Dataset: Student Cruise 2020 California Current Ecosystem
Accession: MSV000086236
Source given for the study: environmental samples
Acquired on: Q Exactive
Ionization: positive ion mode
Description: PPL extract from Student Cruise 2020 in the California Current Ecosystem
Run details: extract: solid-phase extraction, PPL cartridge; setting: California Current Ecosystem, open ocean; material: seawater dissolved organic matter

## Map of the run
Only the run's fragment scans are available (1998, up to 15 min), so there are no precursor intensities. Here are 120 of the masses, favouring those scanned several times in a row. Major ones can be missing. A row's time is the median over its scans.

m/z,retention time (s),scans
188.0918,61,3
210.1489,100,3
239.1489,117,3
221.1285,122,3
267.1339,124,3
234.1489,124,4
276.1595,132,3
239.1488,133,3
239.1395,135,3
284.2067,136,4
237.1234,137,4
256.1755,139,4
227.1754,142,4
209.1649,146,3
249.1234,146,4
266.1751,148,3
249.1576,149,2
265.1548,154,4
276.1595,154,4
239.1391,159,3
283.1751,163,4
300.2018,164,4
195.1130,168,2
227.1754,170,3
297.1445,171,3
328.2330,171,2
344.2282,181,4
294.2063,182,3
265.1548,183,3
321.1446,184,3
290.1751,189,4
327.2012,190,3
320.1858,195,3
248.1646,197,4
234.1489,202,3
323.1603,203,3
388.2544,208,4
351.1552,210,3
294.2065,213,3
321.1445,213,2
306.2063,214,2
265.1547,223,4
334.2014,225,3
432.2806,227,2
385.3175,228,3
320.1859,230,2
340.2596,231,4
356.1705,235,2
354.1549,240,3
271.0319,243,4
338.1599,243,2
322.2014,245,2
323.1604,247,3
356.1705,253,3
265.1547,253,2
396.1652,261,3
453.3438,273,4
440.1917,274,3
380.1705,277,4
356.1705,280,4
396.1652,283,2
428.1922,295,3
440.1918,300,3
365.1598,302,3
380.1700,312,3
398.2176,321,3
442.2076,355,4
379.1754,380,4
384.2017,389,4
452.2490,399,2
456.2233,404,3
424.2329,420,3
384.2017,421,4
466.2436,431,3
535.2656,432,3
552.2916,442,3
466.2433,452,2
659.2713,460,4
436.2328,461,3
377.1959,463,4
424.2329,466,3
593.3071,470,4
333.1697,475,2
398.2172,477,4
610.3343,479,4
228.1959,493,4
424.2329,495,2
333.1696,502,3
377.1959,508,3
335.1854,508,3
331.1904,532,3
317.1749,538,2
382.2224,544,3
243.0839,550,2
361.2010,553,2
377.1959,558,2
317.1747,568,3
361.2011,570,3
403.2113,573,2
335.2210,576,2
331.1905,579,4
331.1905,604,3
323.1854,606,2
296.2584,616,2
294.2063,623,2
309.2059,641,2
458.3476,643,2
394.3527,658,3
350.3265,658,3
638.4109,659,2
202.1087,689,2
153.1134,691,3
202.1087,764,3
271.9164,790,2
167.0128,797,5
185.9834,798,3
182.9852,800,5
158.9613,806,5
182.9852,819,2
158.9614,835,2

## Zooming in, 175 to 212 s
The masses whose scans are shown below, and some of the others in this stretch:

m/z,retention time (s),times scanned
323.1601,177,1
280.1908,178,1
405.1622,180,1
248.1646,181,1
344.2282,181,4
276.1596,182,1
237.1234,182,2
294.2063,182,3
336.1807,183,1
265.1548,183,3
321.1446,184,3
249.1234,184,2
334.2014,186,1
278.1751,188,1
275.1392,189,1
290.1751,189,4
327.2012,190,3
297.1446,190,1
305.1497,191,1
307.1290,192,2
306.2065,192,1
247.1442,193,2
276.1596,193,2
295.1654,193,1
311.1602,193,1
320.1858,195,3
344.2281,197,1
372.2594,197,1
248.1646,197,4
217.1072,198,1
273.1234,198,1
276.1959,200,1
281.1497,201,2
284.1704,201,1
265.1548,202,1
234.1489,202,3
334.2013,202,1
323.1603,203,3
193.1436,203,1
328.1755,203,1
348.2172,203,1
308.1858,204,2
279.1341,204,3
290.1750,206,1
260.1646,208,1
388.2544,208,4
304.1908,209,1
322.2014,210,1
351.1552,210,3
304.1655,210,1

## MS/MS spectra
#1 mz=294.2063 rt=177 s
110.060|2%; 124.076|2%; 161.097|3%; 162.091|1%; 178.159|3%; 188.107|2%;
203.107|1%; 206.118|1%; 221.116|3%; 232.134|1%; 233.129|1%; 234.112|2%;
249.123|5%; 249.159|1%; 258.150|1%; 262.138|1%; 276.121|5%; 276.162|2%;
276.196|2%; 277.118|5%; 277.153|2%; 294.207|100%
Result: The ion is C17H28NO3+. A better scan would help confirm this.

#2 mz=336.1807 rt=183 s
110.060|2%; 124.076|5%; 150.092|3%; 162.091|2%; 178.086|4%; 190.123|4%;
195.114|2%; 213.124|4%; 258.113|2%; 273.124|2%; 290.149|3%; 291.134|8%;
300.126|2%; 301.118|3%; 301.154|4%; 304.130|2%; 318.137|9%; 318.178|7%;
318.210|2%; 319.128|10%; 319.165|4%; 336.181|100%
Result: Tentative composition C18H26NO5+. The call may need more than this one scan.

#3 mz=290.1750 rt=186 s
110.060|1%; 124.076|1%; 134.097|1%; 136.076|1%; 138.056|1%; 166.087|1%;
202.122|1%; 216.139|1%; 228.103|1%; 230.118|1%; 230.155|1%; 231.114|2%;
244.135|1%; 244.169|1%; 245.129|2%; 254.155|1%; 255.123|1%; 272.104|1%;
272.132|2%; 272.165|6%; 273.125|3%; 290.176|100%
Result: The ion is C17H24NO3+. Confidence 0.93.
Peak formulas, by exact mass:
  110.060: C6H8NO+
  124.076: C7H10NO+
  134.097: C9H12N+
  136.076: C8H10NO+
  138.056: C7H8NO2+
  166.087: C9H12NO2+
  202.122: C13H16NO+
  216.139: C14H18NO+
  228.103: C14H14NO2+
  230.118: C14H16NO2+
  230.155: C15H20NO+
  254.155: C17H20NO+
  272.165: C17H22NO2+
  290.176: precursor

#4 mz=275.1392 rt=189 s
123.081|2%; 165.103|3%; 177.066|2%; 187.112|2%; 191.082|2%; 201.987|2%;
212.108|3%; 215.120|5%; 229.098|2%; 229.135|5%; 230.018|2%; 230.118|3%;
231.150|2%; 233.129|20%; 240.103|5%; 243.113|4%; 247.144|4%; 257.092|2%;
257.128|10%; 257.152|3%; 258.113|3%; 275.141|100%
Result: The ion is C15H19N2O3+. Confidence 0.99.
Peak formulas, by exact mass:
  123.081: C8H11O+
  165.103: C9H13N2O+
  177.066: C9H9N2O2+
  187.112: C13H15O+
  191.082: C10H11N2O2+
  212.108: C14H14NO+
  229.098: C13H13N2O2+
  229.135: C14H17N2O+
  230.118: C14H16NO2+
  231.150: C14H19N2O+
  233.129: C13H17N2O2+
  240.103: C15H14NO2+
  243.113: C14H15N2O2+
  247.144: C14H19N2O2+
  257.128: C15H17N2O2+
  258.113: C15H16NO3+
  275.141: precursor

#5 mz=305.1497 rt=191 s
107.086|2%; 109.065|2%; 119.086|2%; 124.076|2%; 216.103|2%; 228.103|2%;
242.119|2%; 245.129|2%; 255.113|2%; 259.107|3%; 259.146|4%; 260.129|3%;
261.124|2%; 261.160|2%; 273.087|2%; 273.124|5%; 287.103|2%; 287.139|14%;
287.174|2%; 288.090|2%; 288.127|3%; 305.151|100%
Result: Tentative composition C16H21N2O4+. This ion alone may not settle the call. Confidence 0.71.
Peak formulas, by exact mass:
  107.086: C8H11+
  109.065: C7H9O+
  119.086: C9H11+
  124.076: C7H10NO+
  216.103: C13H14NO2+
  228.103: C14H14NO2+
  242.119: C15H16NO2+
  245.129: C14H17N2O2+
  255.113: C15H15N2O2+
  260.129: C15H18NO3+
  261.124: C14H17N2O3+
  261.160: C15H21N2O2+
  273.124: C15H17N2O3+
  287.139: C16H19N2O3+
  305.151: precursor

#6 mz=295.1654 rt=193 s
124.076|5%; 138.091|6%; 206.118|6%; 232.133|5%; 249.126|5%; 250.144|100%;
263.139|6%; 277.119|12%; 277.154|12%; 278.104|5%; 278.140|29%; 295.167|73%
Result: The ion is C15H23N2O4+. Confidence 0.99.
Peak formulas, by exact mass:
  124.076: C7H10NO+
  138.091: C8H12NO+
  206.118: C12H16NO2+
  250.144: C14H20NO3+
  263.139: C14H19N2O3+
  278.140: C15H20NO4+
  295.167: precursor

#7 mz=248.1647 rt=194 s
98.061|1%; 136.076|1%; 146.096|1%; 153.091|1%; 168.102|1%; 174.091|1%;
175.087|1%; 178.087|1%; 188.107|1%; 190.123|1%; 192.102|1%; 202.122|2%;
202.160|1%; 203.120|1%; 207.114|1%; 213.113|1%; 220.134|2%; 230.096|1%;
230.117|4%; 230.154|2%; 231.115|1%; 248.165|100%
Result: The ion is C15H22NO2+. Confidence 0.93.
Peak formulas, by exact mass:
  98.061: C5H8NO+
  136.076: C8H10NO+
  146.096: C10H12N+
  153.091: C9H13O2+
  168.102: C9H14NO2+
  174.091: C11H12NO+
  178.087: C10H12NO2+
  188.107: C12H14NO+
  190.123: C12H16NO+
  192.102: C11H14NO2+
  202.160: C14H20N+
  220.134: C13H18NO2+
  230.154: C15H20NO+
  248.165: precursor

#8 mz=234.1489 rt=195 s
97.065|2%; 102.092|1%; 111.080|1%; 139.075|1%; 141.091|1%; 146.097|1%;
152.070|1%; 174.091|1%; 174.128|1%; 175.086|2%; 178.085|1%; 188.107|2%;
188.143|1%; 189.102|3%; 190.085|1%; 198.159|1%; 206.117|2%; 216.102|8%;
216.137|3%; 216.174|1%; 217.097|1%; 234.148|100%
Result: Precursor loses C2H6O to 188.107, C2H4O2 to 174.128. By mass alone: 174.128 C12H16N+, 146.097 C10H12N+, 102.092 C5H12NO+, 97.065 C6H9O+.

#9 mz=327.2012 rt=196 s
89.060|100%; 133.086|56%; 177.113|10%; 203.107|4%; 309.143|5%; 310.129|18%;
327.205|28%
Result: Tentatively heptaethylene glycol, OCCOCCOCCOCCOCCOCCOCCO or a related isomer (C14H30O8, [M+H]+). Confidence 0.68.
Candidates for C14H30O8 [M+H]+, with the chance of each:
  heptaethylene glycol, OCCOCCOCCOCCOCCOCCOCCO: 13%
  not listed: 87%
Peak formulas, by exact mass:
  89.060: C4H9O2+
  133.086: C6H13O3+
  177.113: C8H17O4+
  327.205: precursor

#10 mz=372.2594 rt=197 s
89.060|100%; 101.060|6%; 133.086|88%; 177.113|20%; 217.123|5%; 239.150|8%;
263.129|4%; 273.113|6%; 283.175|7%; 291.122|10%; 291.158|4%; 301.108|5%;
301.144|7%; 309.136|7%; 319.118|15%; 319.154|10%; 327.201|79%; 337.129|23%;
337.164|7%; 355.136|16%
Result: C16H38NO8+; most likely C16H34O8 as [M+NH4]+. No structure assigned. Confidence 0.92. Likely class: Organooxygen compounds.
Candidates for C16H34O8 [M+NH4]+, with the chance of each:
  CCOCCOCCOCCOCCOCCOCCOCCO: 20%
  not listed: 80%
Peak formulas, by exact mass:
  89.060: C4H9O2+
  101.060: C5H9O2+
  133.086: C6H13O3+
  177.113: C8H17O4+
  239.150: C10H23O6+
  327.201: C14H31O8+

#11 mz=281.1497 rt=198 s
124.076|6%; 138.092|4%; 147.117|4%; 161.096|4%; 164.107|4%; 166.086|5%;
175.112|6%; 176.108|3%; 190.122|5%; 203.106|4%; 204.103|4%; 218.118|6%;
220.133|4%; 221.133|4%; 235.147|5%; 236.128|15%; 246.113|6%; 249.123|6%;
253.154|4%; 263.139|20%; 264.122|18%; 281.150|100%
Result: Tentative composition C14H21N2O4+. Confidence 0.89.
Peak formulas, by exact mass:
  124.076: C7H10NO+
  138.092: C8H12NO+
  147.117: C11H15+
  161.096: C11H13O+
  164.107: C10H14NO+
  166.086: C9H12NO2+
  175.112: C12H15O+
  176.108: C11H14NO+
  190.122: C12H16NO+
  204.103: C12H14NO2+
  218.118: C13H16NO2+
  220.133: C13H18NO2+
  236.128: C13H18NO3+
  246.113: C14H16NO3+
  249.123: C13H17N2O3+
  263.139: C14H19N2O3+
  281.150: precursor

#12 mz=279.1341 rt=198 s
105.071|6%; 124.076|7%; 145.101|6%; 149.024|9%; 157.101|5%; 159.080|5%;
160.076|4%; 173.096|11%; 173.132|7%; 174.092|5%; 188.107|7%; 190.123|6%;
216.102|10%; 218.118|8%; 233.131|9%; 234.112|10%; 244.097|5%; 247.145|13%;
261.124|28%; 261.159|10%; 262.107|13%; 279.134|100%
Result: Tentative composition C14H19N2O4+. Confidence 0.81.
Peak formulas, by exact mass:
  105.071: C8H9+
  124.076: C7H10NO+
  145.101: C11H13+
  149.024: C8H5O3+
  157.101: C12H13+
  159.080: C11H11O+
  160.076: C10H10NO+
  173.096: C12H13O+
  173.132: C13H17+
  174.092: C11H12NO+
  188.107: C12H14NO+
  190.123: C12H16NO+
  216.102: C13H14NO2+
  218.118: C13H16NO2+
  244.097: C14H14NO3+
  261.124: C14H17N2O3+
  279.134: precursor

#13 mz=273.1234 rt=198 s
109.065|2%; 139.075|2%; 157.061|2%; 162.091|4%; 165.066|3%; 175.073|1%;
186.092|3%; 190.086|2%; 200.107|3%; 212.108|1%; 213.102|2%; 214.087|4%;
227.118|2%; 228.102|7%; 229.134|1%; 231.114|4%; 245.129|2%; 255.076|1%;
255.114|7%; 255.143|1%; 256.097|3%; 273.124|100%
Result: The ion is C15H17N2O3+. Confidence 1.00.
Peak formulas, by exact mass:
  109.065: C7H9O+
  139.075: C8H11O2+
  157.061: C6H9N2O3+
  162.091: C10H12NO+
  165.066: C8H9N2O2+
  186.092: C12H12NO+
  190.086: C11H12NO2+
  200.107: C13H14NO+
  212.108: C14H14NO+
  213.102: C13H13N2O+
  214.087: C13H12NO2+
  227.118: C14H15N2O+
  228.102: C14H14NO2+
  229.134: C14H17N2O+
  231.114: C13H15N2O2+
  245.129: C14H17N2O2+
  255.114: C15H15N2O2+
  256.097: C15H14NO3+
  273.124: precursor

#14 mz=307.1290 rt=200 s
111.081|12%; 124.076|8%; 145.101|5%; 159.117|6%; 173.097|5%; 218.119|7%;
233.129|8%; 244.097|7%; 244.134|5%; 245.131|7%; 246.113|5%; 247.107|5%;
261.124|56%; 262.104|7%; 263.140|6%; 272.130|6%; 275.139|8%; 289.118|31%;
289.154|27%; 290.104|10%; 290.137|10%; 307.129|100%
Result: Tentative composition C15H19N2O5+. Confidence 0.85.
Peak formulas, by exact mass:
  111.081: C7H11O+
  124.076: C7H10NO+
  145.101: C11H13+
  159.117: C12H15+
  173.097: C12H13O+
  218.119: C13H16NO2+
  233.129: C13H17N2O2+
  246.113: C14H16NO3+
  261.124: C14H17N2O3+
  263.140: C14H19N2O3+
  290.104: C15H16NO5+
  307.129: precursor

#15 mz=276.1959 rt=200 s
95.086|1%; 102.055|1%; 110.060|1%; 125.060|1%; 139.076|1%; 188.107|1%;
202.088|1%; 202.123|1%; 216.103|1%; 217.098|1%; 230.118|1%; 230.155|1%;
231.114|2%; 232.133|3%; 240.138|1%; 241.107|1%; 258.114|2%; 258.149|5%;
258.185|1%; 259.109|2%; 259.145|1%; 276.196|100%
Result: C17H26NO2+; most likely C17H25NO2 as [M+H]+. No structure assigned.

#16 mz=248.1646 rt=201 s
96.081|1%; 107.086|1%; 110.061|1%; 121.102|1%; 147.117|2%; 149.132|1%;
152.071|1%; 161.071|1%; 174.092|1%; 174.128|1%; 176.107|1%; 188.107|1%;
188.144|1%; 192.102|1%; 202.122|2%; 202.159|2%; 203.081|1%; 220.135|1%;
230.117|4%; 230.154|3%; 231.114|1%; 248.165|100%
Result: The ion is C15H22NO2+. Confidence 1.00.
Peak formulas, by exact mass:
  96.081: C6H10N+
  107.086: C8H11+
  110.061: C6H8NO+
  121.102: C9H13+
  147.117: C11H15+
  149.132: C11H17+
  152.071: C8H10NO2+
  174.092: C11H12NO+
  174.128: C12H16N+
  176.107: C11H14NO+
  188.107: C12H14NO+
  188.144: C13H18N+
  192.102: C11H14NO2+
  202.122: C13H16NO+
  202.159: C14H20N+
  220.135: C13H18NO2+
  230.154: C15H20NO+
  248.165: precursor

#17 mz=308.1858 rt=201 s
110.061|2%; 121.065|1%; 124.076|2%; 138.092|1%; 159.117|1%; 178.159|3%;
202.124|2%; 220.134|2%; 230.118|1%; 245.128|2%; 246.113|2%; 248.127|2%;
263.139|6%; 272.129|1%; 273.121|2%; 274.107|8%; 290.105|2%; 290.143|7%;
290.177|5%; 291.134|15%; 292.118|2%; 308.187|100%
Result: The ion is C17H26NO4+. A better scan would help confirm this.

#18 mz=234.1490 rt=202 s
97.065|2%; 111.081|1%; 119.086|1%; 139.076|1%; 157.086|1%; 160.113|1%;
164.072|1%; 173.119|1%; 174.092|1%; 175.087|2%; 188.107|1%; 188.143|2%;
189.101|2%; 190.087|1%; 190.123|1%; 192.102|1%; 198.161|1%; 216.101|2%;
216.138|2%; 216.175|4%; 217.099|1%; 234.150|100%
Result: The ion is C14H20NO2+. Confidence 0.92.
Peak formulas, by exact mass:
  97.065: C6H9O+
  111.081: C7H11O+
  119.086: C9H11+
  139.076: C8H11O2+
  160.113: C11H14N+
  164.072: C9H10NO2+
  174.092: C11H12NO+
  188.107: C12H14NO+
  188.143: C13H18N+
  190.087: C11H12NO2+
  190.123: C12H16NO+
  192.102: C11H14NO2+
  216.138: C14H18NO+
  234.150: precursor

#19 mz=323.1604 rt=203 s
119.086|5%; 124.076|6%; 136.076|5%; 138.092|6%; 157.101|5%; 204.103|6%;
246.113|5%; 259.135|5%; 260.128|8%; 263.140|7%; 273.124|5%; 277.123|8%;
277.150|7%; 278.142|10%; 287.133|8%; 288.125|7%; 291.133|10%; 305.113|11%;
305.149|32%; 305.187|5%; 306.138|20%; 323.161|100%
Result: The ion is C16H23N2O5+. A better scan would help confirm this.

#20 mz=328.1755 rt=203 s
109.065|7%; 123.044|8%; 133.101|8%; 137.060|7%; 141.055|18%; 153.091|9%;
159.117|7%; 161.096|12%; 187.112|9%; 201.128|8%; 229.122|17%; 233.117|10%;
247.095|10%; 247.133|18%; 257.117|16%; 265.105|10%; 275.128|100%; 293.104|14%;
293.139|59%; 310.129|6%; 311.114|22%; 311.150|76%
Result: C16H26NO6+; most likely C16H22O6 as [M+NH4]+. No structure assigned. Confidence 0.99.
Peak formulas, by exact mass:
  109.065: C7H9O+
  123.044: C7H7O2+
  133.101: C10H13+
  137.060: C8H9O2+
  141.055: C7H9O3+
  153.091: C9H13O2+
  159.117: C12H15+
  161.096: C11H13O+
  187.112: C13H15O+
  201.128: C14H17O+
  233.117: C14H17O3+
  247.133: C15H19O3+
  275.128: C16H19O4+
  293.139: C16H21O5+
  311.150: C16H23O6+

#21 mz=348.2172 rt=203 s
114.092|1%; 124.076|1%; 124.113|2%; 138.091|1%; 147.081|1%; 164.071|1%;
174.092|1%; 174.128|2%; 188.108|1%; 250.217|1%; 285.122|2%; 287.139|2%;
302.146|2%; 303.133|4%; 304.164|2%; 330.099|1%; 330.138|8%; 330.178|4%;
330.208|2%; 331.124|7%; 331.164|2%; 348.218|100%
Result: Tentative composition C20H30NO4+.

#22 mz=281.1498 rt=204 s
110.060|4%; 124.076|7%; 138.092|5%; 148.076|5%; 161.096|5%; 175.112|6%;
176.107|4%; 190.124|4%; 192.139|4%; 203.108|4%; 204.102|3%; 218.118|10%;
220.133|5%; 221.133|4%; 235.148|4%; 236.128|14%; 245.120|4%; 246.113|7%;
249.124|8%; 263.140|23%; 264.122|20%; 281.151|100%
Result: Tentative composition C14H21N2O4+. Confidence 0.89.
Peak formulas, by exact mass:
  110.060: C6H8NO+
  124.076: C7H10NO+
  138.092: C8H12NO+
  148.076: C9H10NO+
  161.096: C11H13O+
  175.112: C12H15O+
  176.107: C11H14NO+
  190.124: C12H16NO+
  192.139: C12H18NO+
  203.108: C13H15O2+
  204.102: C12H14NO2+
  218.118: C13H16NO2+
  220.133: C13H18NO2+
  236.128: C13H18NO3+
  246.113: C14H16NO3+
  249.124: C13H17N2O3+
  263.140: C14H19N2O3+
  281.151: precursor

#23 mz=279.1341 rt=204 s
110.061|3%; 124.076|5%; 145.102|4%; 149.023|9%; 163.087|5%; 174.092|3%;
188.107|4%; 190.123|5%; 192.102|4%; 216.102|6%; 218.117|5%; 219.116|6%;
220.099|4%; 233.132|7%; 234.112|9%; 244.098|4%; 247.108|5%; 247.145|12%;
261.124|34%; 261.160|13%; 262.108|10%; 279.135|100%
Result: Tentative composition C14H19N2O4+. Confidence 0.90.
Peak formulas, by exact mass:
  110.061: C6H8NO+
  124.076: C7H10NO+
  145.102: C11H13+
  149.023: C8H5O3+
  163.087: C9H11N2O+
  174.092: C11H12NO+
  188.107: C12H14NO+
  190.123: C12H16NO+
  192.102: C11H14NO2+
  216.102: C13H14NO2+
  218.117: C13H16NO2+
  244.098: C14H14NO3+
  247.108: C13H15N2O3+
  261.124: C14H17N2O3+
  262.108: C14H16NO4+
  279.135: precursor

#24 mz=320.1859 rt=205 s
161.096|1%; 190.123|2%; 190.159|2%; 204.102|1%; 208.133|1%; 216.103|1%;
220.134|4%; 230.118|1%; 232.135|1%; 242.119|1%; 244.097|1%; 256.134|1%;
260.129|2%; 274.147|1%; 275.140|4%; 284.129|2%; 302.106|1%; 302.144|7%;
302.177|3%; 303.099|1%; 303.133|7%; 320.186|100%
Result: C18H26NO4+; most likely C18H25NO4 as [M+H]+. No structure assigned. Confidence 0.79.
Peak formulas, by exact mass:
  161.096: C11H13O+
  190.123: C12H16NO+
  190.159: C13H20N+
  204.102: C12H14NO2+
  208.133: C12H18NO2+
  216.103: C13H14NO2+
  220.134: C13H18NO2+
  230.118: C14H16NO2+
  242.119: C15H16NO2+
  256.134: C16H18NO2+
  260.129: C15H18NO3+
  302.177: C18H24NO3+
  320.186: precursor

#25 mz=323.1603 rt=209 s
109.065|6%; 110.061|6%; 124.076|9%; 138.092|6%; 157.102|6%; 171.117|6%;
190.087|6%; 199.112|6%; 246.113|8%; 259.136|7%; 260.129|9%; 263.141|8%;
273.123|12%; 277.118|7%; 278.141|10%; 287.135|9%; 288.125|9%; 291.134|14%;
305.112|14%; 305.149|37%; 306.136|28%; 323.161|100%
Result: The ion is C16H23N2O5+. Confidence 0.99.
Peak formulas, by exact mass:
  109.065: C7H9O+
  110.061: C6H8NO+
  124.076: C7H10NO+
  138.092: C8H12NO+
  157.102: C12H13+
  171.117: C13H15+
  190.087: C11H12NO2+
  199.112: C14H15O+
  246.113: C14H16NO3+
  260.129: C15H18NO3+
  291.134: C15H19N2O4+
  323.161: precursor

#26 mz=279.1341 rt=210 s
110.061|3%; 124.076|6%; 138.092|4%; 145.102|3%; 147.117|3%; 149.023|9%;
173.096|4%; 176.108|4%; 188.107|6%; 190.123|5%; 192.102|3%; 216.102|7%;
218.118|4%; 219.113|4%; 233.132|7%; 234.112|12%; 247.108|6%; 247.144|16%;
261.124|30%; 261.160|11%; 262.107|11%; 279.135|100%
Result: Tentative composition C14H19N2O4+. Confidence 0.90.
Peak formulas, by exact mass:
  110.061: C6H8NO+
  124.076: C7H10NO+
  138.092: C8H12NO+
  145.102: C11H13+
  147.117: C11H15+
  149.023: C8H5O3+
  173.096: C12H13O+
  176.108: C11H14NO+
  188.107: C12H14NO+
  190.123: C12H16NO+
  192.102: C11H14NO2+
  216.102: C13H14NO2+
  218.118: C13H16NO2+
  219.113: C12H15N2O2+
  247.108: C13H15N2O3+
  261.124: C14H17N2O3+
  279.135: precursor

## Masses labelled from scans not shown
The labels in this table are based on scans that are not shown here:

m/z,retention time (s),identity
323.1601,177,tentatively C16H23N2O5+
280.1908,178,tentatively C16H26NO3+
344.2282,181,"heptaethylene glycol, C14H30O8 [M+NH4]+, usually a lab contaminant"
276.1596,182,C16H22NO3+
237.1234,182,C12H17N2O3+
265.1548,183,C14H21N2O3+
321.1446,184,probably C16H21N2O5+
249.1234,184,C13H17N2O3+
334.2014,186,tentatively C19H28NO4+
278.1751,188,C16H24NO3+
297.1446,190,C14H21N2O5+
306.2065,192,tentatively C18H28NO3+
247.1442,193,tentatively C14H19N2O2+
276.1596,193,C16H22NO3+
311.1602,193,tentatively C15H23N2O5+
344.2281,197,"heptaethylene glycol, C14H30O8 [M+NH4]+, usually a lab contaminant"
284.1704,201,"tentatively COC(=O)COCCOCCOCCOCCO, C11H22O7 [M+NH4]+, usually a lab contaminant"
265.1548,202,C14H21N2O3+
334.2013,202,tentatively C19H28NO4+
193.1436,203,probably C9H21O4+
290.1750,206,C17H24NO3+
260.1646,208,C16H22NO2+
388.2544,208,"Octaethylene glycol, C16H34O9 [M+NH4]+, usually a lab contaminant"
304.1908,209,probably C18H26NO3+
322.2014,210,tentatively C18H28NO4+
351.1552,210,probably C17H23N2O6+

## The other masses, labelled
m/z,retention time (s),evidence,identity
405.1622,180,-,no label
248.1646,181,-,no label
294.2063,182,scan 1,probably C17H28NO3+
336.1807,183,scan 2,tentatively C18H26NO5+
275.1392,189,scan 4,C15H19N2O3+
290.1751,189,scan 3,C17H24NO3+
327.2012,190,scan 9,"tentatively heptaethylene glycol or an isomer, C14H30O8 [M+H]+, usually a lab contaminant"
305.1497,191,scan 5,tentatively C16H21N2O4+
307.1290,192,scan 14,tentatively C15H19N2O5+
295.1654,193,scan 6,C15H23N2O4+
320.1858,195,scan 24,probably C18H25NO4 [M+H]+
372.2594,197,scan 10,probably C16H34O8 [M+NH4]+
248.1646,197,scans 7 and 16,C15H22NO2+
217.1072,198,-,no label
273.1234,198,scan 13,C15H17N2O3+
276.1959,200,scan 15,probably C17H25NO2 [M+H]+
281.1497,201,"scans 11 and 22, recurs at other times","tentatively C14H21N2O4+ (perhaps background, or a peak's tail)"
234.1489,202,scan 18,C14H20NO2+
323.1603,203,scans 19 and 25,probably C16H23N2O5+
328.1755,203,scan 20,probably C16H22O6 [M+NH4]+
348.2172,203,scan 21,tentatively C20H30NO4+
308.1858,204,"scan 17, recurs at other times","probably C17H26NO4+ (perhaps background, or a peak's tail)"
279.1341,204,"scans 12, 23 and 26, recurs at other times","tentatively C14H19N2O4+ (perhaps background, or a peak's tail)"
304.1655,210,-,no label